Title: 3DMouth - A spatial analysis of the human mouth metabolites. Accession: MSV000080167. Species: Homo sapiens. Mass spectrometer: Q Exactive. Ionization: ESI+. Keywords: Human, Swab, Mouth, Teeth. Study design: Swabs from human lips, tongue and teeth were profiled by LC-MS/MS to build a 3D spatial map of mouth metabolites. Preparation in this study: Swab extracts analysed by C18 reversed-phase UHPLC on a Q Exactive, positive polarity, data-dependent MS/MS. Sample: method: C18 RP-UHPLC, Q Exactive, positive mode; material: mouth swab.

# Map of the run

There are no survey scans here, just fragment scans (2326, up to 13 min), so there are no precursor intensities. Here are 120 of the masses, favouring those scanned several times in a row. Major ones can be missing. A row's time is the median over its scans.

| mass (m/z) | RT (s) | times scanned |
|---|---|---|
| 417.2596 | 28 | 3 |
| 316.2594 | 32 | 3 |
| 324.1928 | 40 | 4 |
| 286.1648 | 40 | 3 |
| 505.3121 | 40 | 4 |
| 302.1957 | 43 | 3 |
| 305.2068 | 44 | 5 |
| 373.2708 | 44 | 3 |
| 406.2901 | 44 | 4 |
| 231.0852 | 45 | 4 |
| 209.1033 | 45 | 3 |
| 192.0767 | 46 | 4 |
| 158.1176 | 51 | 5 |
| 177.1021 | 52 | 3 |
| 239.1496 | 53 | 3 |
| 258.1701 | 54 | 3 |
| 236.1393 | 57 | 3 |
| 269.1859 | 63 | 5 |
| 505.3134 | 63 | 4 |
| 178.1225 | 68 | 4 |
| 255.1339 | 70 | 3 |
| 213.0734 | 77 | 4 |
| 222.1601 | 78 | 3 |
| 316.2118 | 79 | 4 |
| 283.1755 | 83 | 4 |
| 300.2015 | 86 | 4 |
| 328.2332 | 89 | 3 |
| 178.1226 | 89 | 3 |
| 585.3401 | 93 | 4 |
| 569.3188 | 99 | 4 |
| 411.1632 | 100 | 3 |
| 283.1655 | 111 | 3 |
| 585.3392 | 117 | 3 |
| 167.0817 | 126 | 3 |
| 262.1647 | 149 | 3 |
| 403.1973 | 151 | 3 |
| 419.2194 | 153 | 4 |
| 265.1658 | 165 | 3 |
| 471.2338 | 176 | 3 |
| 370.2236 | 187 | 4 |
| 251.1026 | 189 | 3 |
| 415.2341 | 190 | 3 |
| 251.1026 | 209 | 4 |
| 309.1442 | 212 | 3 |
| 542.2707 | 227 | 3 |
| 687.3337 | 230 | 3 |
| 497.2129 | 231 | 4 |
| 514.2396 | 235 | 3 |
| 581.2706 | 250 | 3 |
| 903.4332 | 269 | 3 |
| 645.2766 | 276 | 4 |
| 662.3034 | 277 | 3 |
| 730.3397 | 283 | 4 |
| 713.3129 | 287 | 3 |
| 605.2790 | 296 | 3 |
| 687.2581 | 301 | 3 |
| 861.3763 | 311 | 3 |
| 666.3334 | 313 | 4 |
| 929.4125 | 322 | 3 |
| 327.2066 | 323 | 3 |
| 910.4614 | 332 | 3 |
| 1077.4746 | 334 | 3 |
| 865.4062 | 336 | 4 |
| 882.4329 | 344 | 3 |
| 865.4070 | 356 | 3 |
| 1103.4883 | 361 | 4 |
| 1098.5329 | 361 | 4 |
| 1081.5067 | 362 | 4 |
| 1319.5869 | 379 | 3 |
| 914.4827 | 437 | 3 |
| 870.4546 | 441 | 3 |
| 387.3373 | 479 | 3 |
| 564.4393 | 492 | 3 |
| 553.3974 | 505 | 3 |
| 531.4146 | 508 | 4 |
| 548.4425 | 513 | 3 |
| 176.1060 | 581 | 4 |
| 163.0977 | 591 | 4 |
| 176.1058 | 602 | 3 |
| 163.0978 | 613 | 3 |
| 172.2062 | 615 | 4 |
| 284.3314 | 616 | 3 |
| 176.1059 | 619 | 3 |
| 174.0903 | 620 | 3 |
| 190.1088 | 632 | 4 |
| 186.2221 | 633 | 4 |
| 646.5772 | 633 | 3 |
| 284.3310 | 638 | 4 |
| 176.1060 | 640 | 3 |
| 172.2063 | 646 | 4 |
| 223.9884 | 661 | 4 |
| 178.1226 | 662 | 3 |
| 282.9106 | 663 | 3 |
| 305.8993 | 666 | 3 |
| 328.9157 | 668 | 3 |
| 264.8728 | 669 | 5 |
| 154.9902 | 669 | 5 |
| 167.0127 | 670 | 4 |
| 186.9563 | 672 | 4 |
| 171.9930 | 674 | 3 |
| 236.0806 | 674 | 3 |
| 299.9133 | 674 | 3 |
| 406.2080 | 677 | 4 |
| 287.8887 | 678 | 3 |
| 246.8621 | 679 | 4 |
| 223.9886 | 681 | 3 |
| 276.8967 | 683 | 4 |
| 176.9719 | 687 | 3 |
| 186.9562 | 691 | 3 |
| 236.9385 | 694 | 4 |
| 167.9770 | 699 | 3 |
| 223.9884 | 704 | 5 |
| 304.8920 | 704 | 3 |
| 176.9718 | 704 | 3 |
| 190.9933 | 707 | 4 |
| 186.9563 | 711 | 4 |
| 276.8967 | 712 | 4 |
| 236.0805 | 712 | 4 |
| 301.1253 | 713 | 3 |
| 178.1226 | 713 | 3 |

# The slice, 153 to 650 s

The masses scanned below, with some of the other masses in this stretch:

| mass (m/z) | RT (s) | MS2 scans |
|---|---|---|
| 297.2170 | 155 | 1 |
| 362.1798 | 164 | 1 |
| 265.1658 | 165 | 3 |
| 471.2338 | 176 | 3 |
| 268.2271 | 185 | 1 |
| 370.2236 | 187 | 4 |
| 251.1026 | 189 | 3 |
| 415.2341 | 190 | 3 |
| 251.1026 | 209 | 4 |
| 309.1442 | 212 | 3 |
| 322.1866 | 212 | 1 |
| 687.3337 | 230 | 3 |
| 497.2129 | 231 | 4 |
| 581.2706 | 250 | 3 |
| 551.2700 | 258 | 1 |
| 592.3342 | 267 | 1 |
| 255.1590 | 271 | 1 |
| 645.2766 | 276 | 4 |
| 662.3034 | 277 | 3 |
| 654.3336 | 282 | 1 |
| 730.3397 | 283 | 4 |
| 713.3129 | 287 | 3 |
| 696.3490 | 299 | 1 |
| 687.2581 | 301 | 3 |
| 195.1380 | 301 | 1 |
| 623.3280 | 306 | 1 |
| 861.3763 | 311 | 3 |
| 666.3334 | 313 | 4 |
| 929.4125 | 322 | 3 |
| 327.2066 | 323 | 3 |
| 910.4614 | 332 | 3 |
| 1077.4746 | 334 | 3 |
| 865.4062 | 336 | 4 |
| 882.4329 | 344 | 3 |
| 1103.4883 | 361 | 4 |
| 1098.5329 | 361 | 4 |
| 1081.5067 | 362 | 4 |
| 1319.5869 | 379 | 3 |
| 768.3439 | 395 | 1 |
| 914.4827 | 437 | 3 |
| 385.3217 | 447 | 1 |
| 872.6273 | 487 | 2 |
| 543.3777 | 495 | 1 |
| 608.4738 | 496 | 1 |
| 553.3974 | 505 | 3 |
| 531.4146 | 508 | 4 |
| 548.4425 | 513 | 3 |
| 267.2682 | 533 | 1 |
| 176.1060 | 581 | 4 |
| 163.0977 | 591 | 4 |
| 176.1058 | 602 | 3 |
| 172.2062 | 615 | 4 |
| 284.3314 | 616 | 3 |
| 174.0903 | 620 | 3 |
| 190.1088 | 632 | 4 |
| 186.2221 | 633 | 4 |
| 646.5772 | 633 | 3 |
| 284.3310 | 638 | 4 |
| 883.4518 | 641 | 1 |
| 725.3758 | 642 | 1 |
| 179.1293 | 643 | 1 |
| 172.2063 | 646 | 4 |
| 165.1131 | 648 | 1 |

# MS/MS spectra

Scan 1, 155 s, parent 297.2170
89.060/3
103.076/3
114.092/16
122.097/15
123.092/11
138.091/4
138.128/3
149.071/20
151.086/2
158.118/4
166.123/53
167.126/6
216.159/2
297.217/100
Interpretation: The ion is C16H29N2O3+. Estimated probability 0.91.
Assigned peaks:
- 103.076 C5H11O2+
- 114.092 C6H12NO+
- 122.097 C8H12N+
- 123.092 C7H11N2+
- 138.091 C8H12NO+
- 138.128 C9H16N+
- 149.071 C8H9N2O+
- 151.086 C8H11N2O+
- 158.118 C8H16NO2+
- 166.123 C10H16NO+
- 216.159 C11H22NO3+ (loss of C5H7N)
- 297.217 C16H29N2O3+ precursor

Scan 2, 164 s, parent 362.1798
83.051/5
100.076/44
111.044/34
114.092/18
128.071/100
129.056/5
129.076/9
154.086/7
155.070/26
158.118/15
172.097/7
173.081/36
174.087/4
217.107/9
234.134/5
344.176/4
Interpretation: C16H28NO8+; most likely C16H27NO8 as [M+H]+. No structure assigned. Estimated probability 0.98.
Assigned peaks:
- 83.051 C5H7O+
- 100.076 C5H10NO+
- 111.044 C6H7O2+
- 114.092 C6H12NO+
- 128.071 C6H10NO2+
- 129.056 C6H9O3+
- 154.086 C8H12NO2+
- 158.118 C8H16NO2+
- 172.097 C8H14NO3+
- 173.081 C8H13O4+
- 217.107 C10H17O5+
- 234.134 C10H20NO5+

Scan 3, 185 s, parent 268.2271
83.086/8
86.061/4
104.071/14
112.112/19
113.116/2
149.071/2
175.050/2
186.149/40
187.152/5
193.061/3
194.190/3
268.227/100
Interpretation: The ion is C16H30NO2+. Estimated probability 0.99.
Assigned peaks:
- 83.086 C6H11+
- 86.061 C4H8NO+
- 104.071 C4H10NO2+
- 112.112 C7H14N+
- 186.149 C10H20NO2+ (loss of C6H10)
- 194.190 C13H24N+ (loss of C3H6O2)
- 268.227 C16H30NO2+ precursor

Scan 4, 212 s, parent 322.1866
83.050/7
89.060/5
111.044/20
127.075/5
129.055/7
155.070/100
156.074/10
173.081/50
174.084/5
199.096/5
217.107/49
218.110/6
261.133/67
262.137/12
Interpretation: C14H28NO7+; most likely C14H24O7 as [M+NH4]+. No structure assigned. Estimated probability 0.94.
Ranked candidates for C14H24O7 [M+NH4]+:
- 1,4,7,10,13-pentaoxacyclononadecane-14,19-dione, O=C1CCCCC(=O)OCCOCCOCCOCCO1 (52%)
- not listed (48%)
Assigned peaks:
- 83.050 C5H7O+
- 89.060 C4H9O2+
- 111.044 C6H7O2+
- 127.075 C7H11O2+
- 129.055 C6H9O3+
- 173.081 C8H13O4+
- 217.107 C10H17O5+
- 261.133 C12H21O6+ (loss of C2H7NO)

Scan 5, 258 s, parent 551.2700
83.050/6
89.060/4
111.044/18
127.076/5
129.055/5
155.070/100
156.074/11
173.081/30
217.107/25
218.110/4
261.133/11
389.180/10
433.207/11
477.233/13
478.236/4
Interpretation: The ion is C25H43O13+. This ion alone may not settle the call. Estimated probability 0.94.
Assigned peaks:
- 83.050 C5H7O+
- 89.060 C4H9O2+
- 111.044 C6H7O2+
- 127.076 C7H11O2+
- 129.055 C6H9O3+
- 173.081 C8H13O4+
- 217.107 C10H17O5+
- 261.133 C12H21O6+
- 389.180 C18H29O9+
- 433.207 C20H33O10+
- 477.233 C22H37O11+ (loss of C3H6O2)

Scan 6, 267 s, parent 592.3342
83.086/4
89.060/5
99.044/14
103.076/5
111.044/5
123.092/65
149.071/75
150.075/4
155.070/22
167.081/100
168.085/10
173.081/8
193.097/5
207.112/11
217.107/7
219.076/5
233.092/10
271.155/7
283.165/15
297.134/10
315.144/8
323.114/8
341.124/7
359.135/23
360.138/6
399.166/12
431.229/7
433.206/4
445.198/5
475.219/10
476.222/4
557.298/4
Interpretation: C29H46N5O8+; most likely C29H42N4O8 as [M+NH4]+. No structure assigned. Estimated probability 0.90.
Assigned peaks:
- 83.086 C6H11+
- 99.044 C5H7O2+
- 103.076 C5H11O2+
- 111.044 C6H7O2+
- 123.092 C7H11N2+
- 149.071 C8H9N2O+
- 167.081 C8H11N2O2+
- 173.081 C8H13O4+
- 193.097 C10H13N2O2+
- 207.112 C11H15N2O2+
- 219.076 C11H11N2O3+
- 233.092 C12H13N2O3+
- 341.124 C16H21O8+
- 359.135 C17H19N4O5+
- 431.229 C22H31N4O5+
- 445.198 C23H29N2O7+
- 475.219 C23H31N4O7+
- 557.298 C29H41N4O7+ (loss of H2O + NH3)

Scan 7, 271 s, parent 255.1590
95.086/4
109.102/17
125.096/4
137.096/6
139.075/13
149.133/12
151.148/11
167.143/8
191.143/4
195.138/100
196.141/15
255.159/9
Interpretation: The ion is C14H23O4+. Estimated probability 0.99.
Assigned peaks:
- 95.086 C7H11+
- 109.102 C8H13+
- 125.096 C8H13O+
- 137.096 C9H13O+
- 139.075 C8H11O2+
- 149.133 C11H17+
- 151.148 C11H19+
- 167.143 C11H19O+ (loss of C3H4O3)
- 191.143 C13H19O+ (loss of CH2O2 + H2O)
- 195.138 C12H19O2+ (loss of C2H4O2)
- 255.159 C14H23O4+ precursor

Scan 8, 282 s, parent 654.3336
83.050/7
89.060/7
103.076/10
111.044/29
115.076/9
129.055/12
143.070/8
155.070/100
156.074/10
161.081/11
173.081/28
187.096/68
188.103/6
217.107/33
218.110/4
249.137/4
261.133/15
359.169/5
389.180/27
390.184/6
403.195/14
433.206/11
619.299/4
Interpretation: C29H52NO15+; most likely C29H48O15 as [M+NH4]+. No structure assigned. Estimated probability 0.93.
Ranked candidates for C29H48O15 [M+NH4]+:
- COC(=O)CCCCC(=O)OCCOCCOC(=O)CCCCC(=O)OCCOCCOC(=O)CCCCC(=O)OCCO (in silico) (12%)
- not listed (88%)
Assigned peaks:
- 83.050 C5H7O+
- 89.060 C4H9O2+
- 103.076 C5H11O2+
- 111.044 C6H7O2+
- 115.076 C6H11O2+
- 129.055 C6H9O3+
- 143.070 C7H11O3+
- 161.081 C7H13O4+
- 173.081 C8H13O4+
- 187.096 C9H15O4+
- 217.107 C10H17O5+
- 261.133 C12H21O6+
- 389.180 C18H29O9+
- 403.195 C19H31O9+
- 433.206 C20H33O10+
- 619.299 C29H47O14+ (loss of H2O + NH3)

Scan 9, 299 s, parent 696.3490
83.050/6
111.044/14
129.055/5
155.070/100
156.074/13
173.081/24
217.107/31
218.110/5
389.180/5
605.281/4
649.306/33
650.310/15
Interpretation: Ion formula probably C32H55O16+. What was isolated is the M+1 isotope of that ion. Estimated probability 0.73.

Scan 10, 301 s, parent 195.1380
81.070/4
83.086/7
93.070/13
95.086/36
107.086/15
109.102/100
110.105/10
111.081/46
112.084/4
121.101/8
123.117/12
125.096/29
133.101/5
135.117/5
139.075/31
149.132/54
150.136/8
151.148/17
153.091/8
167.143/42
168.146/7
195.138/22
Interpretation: C12H19O2+; most likely C12H18O2 as [M+H]+. No structure assigned. Estimated probability 0.87.
Assigned peaks:
- 81.070 C6H9+
- 83.086 C6H11+
- 93.070 C7H9+
- 95.086 C7H11+
- 107.086 C8H11+ (loss of C4H8O2)
- 109.102 C8H13+ (loss of C4H6O2)
- 111.081 C7H11O+ (loss of C5H8O)
- 121.101 C9H13+ (loss of C3H6O2)
- 123.117 C9H15+ (loss of C3H4O2)
- 125.096 C8H13O+ (loss of C4H6O)
- 133.101 C10H13+ (loss of C2H6O2)
- 135.117 C10H15+ (loss of C2H4O2)
- 139.075 C8H11O2+ (loss of C4H8)
- 149.132 C11H17+ (loss of CH2O2)
- 151.148 C11H19+ (loss of CO2)
- 153.091 C9H13O2+ (loss of C3H6)
- 167.143 C11H19O+ (loss of CO)
- 195.138 C12H19O2+ precursor

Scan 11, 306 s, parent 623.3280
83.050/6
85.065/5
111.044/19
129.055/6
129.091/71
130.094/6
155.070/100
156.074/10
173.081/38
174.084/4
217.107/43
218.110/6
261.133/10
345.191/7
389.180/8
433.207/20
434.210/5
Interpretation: The ion is C29H51O14+. This ion alone may not settle the call. Estimated probability 0.92.
Assigned peaks:
- 83.050 C5H7O+
- 85.065 C5H9O+
- 111.044 C6H7O2+
- 129.055 C6H9O3+
- 129.091 C7H13O2+
- 173.081 C8H13O4+
- 217.107 C10H17O5+
- 261.133 C12H21O6+
- 345.191 C17H29O7+
- 389.180 C18H29O9+
- 433.207 C20H33O10+

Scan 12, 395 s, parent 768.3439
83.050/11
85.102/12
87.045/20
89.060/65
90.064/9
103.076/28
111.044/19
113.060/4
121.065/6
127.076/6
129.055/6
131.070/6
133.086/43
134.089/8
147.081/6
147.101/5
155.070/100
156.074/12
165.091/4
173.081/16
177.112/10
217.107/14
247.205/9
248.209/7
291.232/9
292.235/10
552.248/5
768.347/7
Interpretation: By mass alone: 89.060 C4H9O2+, 87.045 C4H7O2+, 85.102 C6H13+. Commonly read as 89.060 (polyethylene glycol unit), though other structures fit.

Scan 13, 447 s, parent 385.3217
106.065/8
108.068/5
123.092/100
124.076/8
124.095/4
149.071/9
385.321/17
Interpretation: C25H41N2O+; most likely C25H40N2O as [M+H]+. No structure assigned. Estimated probability 0.96.
Assigned peaks:
- 106.065 C7H8N+
- 123.092 C7H11N2+
- 124.076 C7H10NO+
- 149.071 C8H9N2O+
- 385.321 C25H41N2O+ precursor

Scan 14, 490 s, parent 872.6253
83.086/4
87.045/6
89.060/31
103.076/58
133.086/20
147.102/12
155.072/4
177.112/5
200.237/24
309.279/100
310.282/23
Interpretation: The ion is C44H90NO15+. Estimated probability 0.92.
Assigned peaks:
- 83.086 C6H11+
- 87.045 C4H7O2+
- 89.060 C4H9O2+
- 103.076 C5H11O2+
- 133.086 C6H13O3+
- 147.102 C7H15O3+
- 177.112 C8H17O4+
- 200.237 C13H30N+
- 309.279 C20H37O2+

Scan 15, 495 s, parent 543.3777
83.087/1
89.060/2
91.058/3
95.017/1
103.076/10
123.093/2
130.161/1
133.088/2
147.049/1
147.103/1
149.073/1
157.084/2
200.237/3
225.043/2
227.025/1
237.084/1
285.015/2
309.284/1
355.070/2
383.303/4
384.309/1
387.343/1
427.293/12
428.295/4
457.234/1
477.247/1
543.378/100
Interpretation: Ion formula probably C30H52N2NaO5+. This ion alone may not settle the call. Estimated probability 0.68.
Assigned peaks:
- 83.087 C6H11+
- 103.076 C5H11O2+
- 123.093 C7H11N2+
- 130.161 C8H20N+
- 147.103 C7H15O3+
- 149.073 C8H9N2O+
- 157.084 C6H14NaO3+
- 200.237 C13H30N+
- 237.084 C9H14N2NaO4+
- 383.303 C23H40N2NaO+
- 427.293 C24H40N2NaO3+
- 543.378 C30H52N2NaO5+ precursor

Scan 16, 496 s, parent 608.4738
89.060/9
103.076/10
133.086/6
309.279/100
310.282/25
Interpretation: C32H66NO9+; most likely C32H62O9 as [M+NH4]+. No structure assigned. Estimated probability 0.99.
Ranked candidates for C32H62O9 [M+NH4]+:
- CCCCCCCCC=CCCCCCCCC(=O)OCCOCCOCCOCCOCCOCCOCCO (in silico) (19%)
- not listed (81%)
Assigned peaks:
- 103.076 C5H11O2+
- 309.279 C20H37O2+

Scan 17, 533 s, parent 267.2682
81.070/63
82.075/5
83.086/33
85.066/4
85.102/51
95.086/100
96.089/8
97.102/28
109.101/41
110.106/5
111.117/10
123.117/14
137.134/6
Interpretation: The ion is C18H35O+. Estimated probability 1.00.
Ranked candidates for C18H36O2 [M+H-H2O]+:
- stearic acid, CCCCCCCCCCCCCCCCCC(=O)O (10%)
- not listed (90%)
Assigned peaks:
- 81.070 C6H9+
- 83.086 C6H11+
- 85.066 C5H9O+
- 85.102 C6H13+
- 95.086 C7H11+
- 97.102 C7H13+
- 109.101 C8H13+
- 111.117 C8H15+
- 123.117 C9H15+
- 137.134 C10H17+

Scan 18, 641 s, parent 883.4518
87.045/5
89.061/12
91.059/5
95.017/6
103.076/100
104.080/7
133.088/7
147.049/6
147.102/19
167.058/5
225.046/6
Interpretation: By mass alone: 89.061 C4H9O2+, 87.045 C4H7O2+.

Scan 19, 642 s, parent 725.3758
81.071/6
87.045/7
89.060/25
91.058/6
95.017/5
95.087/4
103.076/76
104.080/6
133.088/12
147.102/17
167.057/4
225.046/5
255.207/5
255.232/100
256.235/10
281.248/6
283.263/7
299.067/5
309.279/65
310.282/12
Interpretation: By mass alone: 89.060 C4H9O2+, 87.045 C4H7O2+, 81.071 C6H9+. Commonly read as 89.060 (polyethylene glycol unit), though other structures fit.

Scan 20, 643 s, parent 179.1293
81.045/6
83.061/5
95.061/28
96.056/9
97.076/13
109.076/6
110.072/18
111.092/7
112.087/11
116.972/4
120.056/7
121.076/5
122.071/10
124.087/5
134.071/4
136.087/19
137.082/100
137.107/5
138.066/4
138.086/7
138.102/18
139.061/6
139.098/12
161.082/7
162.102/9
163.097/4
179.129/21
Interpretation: The ion is C9H15N4+. Estimated probability 0.99.
Assigned peaks:
- 81.045 C4H5N2+ (loss of C5H10N2)
- 83.061 C4H7N2+ (loss of C5H8N2)
- 95.061 C5H7N2+ (loss of C4H8N2)
- 96.056 C4H6N3+ (loss of C5H9N)
- 97.076 C5H9N2+ (loss of C4H6N2)
- 109.076 C6H9N2+ (loss of C3H6N2)
- 110.072 C5H8N3+ (loss of C4H7N)
- 111.092 C6H11N2+ (loss of C3H4N2)
- 112.087 C5H10N3+ (loss of C4H5N)
- 120.056 C6H6N3+ (loss of C3H9N)
- 121.076 C7H9N2+ (loss of C2H6N2)
- 122.071 C6H8N3+ (loss of C3H7N)
- 124.087 C6H10N3+ (loss of C3H5N)
- 134.071 C7H8N3+ (loss of C2H7N)
- 136.087 C7H10N3+ (loss of C2H5N)
- 137.082 C6H9N4+ (loss of C3H6)
- 137.107 C8H13N2+ (loss of CH2N2)
- 138.102 C7H12N3+ (loss of C2H3N)
- 139.098 C6H11N4+ (loss of C3H4)
- 162.102 C9H12N3+ (loss of NH3)
- 163.097 C8H11N4+ (loss of CH4)
- 179.129 C9H15N4+ precursor

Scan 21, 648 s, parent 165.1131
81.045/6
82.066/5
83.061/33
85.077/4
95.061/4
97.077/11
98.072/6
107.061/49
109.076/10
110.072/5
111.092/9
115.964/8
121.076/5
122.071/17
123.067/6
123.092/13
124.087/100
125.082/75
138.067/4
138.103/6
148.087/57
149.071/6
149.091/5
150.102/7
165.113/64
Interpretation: The ion is C8H13N4+. Estimated probability 1.00.
Assigned peaks:
- 81.045 C4H5N2+ (loss of C4H8N2)
- 82.066 C5H8N+ (loss of C3H5N3)
- 83.061 C4H7N2+ (loss of C4H6N2)
- 85.077 C4H9N2+ (loss of C4H4N2)
- 95.061 C5H7N2+ (loss of C3H6N2)
- 97.077 C5H9N2+ (loss of C3H4N2)
- 98.072 C4H8N3+ (loss of C4H5N)
- 107.061 C6H7N2+ (loss of C2H6N2)
- 109.076 C6H9N2+ (loss of C2H4N2)
- 110.072 C5H8N3+ (loss of C3H5N)
- 111.092 C6H11N2+ (loss of C2H2N2)
- 121.076 C7H9N2+ (loss of CH4N2)
- 122.071 C6H8N3+ (loss of C2H5N)
- 123.067 C5H7N4+ (loss of C3H6)
- 123.092 C7H11N2+ (loss of CH2N2)
- 124.087 C6H10N3+ (loss of C2H3N)
- 125.082 C5H9N4+ (loss of C3H4)
- 138.103 C7H12N3+ (loss of HCN)
- 148.087 C8H10N3+ (loss of NH3)
- 165.113 C8H13N4+ precursor

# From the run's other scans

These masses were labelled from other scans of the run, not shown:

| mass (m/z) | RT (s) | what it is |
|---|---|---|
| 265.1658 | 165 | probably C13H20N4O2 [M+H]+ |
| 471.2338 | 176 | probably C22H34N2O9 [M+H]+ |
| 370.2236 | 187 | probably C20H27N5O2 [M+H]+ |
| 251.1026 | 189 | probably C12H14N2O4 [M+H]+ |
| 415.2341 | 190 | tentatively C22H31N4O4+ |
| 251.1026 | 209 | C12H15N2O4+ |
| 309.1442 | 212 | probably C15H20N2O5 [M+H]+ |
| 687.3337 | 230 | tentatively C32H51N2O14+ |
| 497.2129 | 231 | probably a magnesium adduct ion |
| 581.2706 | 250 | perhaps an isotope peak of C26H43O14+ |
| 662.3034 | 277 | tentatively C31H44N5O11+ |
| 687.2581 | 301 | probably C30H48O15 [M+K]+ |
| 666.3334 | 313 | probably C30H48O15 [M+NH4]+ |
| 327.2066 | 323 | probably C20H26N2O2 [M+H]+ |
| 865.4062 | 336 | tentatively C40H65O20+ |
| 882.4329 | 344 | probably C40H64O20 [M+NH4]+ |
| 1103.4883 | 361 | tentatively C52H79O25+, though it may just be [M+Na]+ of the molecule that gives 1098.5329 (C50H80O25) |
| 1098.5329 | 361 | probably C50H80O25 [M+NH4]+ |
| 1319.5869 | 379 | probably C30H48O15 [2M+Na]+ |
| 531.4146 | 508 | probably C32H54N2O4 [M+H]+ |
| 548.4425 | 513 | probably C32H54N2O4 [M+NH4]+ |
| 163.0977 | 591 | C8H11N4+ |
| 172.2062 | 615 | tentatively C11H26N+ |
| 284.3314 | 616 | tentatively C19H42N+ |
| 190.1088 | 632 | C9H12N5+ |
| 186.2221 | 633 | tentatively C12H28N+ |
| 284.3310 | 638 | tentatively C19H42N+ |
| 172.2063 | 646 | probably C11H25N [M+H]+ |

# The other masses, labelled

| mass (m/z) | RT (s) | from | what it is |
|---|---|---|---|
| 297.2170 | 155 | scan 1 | C16H29N2O3+ |
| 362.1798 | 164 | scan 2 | probably C16H27NO8 [M+H]+ |
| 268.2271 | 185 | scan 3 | C16H30NO2+ |
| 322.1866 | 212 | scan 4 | probably C14H24O7 [M+NH4]+ |
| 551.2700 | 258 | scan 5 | probably C25H43O13+ |
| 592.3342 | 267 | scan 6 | probably C29H42N4O8 [M+NH4]+ |
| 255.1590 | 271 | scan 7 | C14H23O4+ |
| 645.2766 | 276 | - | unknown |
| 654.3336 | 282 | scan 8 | probably C29H48O15 [M+NH4]+ |
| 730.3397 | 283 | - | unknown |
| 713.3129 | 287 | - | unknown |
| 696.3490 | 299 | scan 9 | perhaps an isotope peak of C32H55O16+ |
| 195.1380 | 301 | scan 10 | probably C12H18O2 [M+H]+ |
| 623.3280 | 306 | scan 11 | probably C29H51O14+ |
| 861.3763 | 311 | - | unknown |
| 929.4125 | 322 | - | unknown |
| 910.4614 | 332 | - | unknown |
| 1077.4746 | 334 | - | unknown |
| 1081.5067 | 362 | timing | probably [M+H]+ of the molecule that gives 1098.5329 (C50H80O25) |
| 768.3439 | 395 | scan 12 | unknown |
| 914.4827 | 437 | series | likely a PEG-type polymer or detergent, in a series 44.026 Da apart in neutral mass |
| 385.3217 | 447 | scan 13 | probably C25H40N2O [M+H]+ |
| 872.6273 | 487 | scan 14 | C44H90NO15+, in a PEG-type series, so probably a contaminant |
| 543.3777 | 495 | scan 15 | tentatively C30H52N2NaO5+ |
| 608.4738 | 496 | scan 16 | probably C32H62O9 [M+NH4]+, in a PEG-type series, so probably a contaminant |
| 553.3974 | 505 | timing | probably [M+Na]+ of the molecule that gives 531.4146 (C32H54N2O4) |
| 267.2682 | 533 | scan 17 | C18H35O+ |
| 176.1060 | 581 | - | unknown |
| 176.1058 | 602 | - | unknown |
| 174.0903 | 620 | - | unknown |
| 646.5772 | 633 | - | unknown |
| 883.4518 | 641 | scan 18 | unknown |
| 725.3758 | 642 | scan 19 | unknown |
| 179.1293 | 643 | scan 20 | C9H15N4+ |
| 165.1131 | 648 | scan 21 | C8H13N4+ |

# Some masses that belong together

- At 361 s, 2 masses probably come from one molecule, C50H80O25: 1098.5329 [M+NH4]+ and 1081.5067 [M+H]+.
- At 508 s, 2 masses probably come from one molecule, C32H54N2O4: 531.4146 [M+H]+ and 553.3974 [M+Na]+.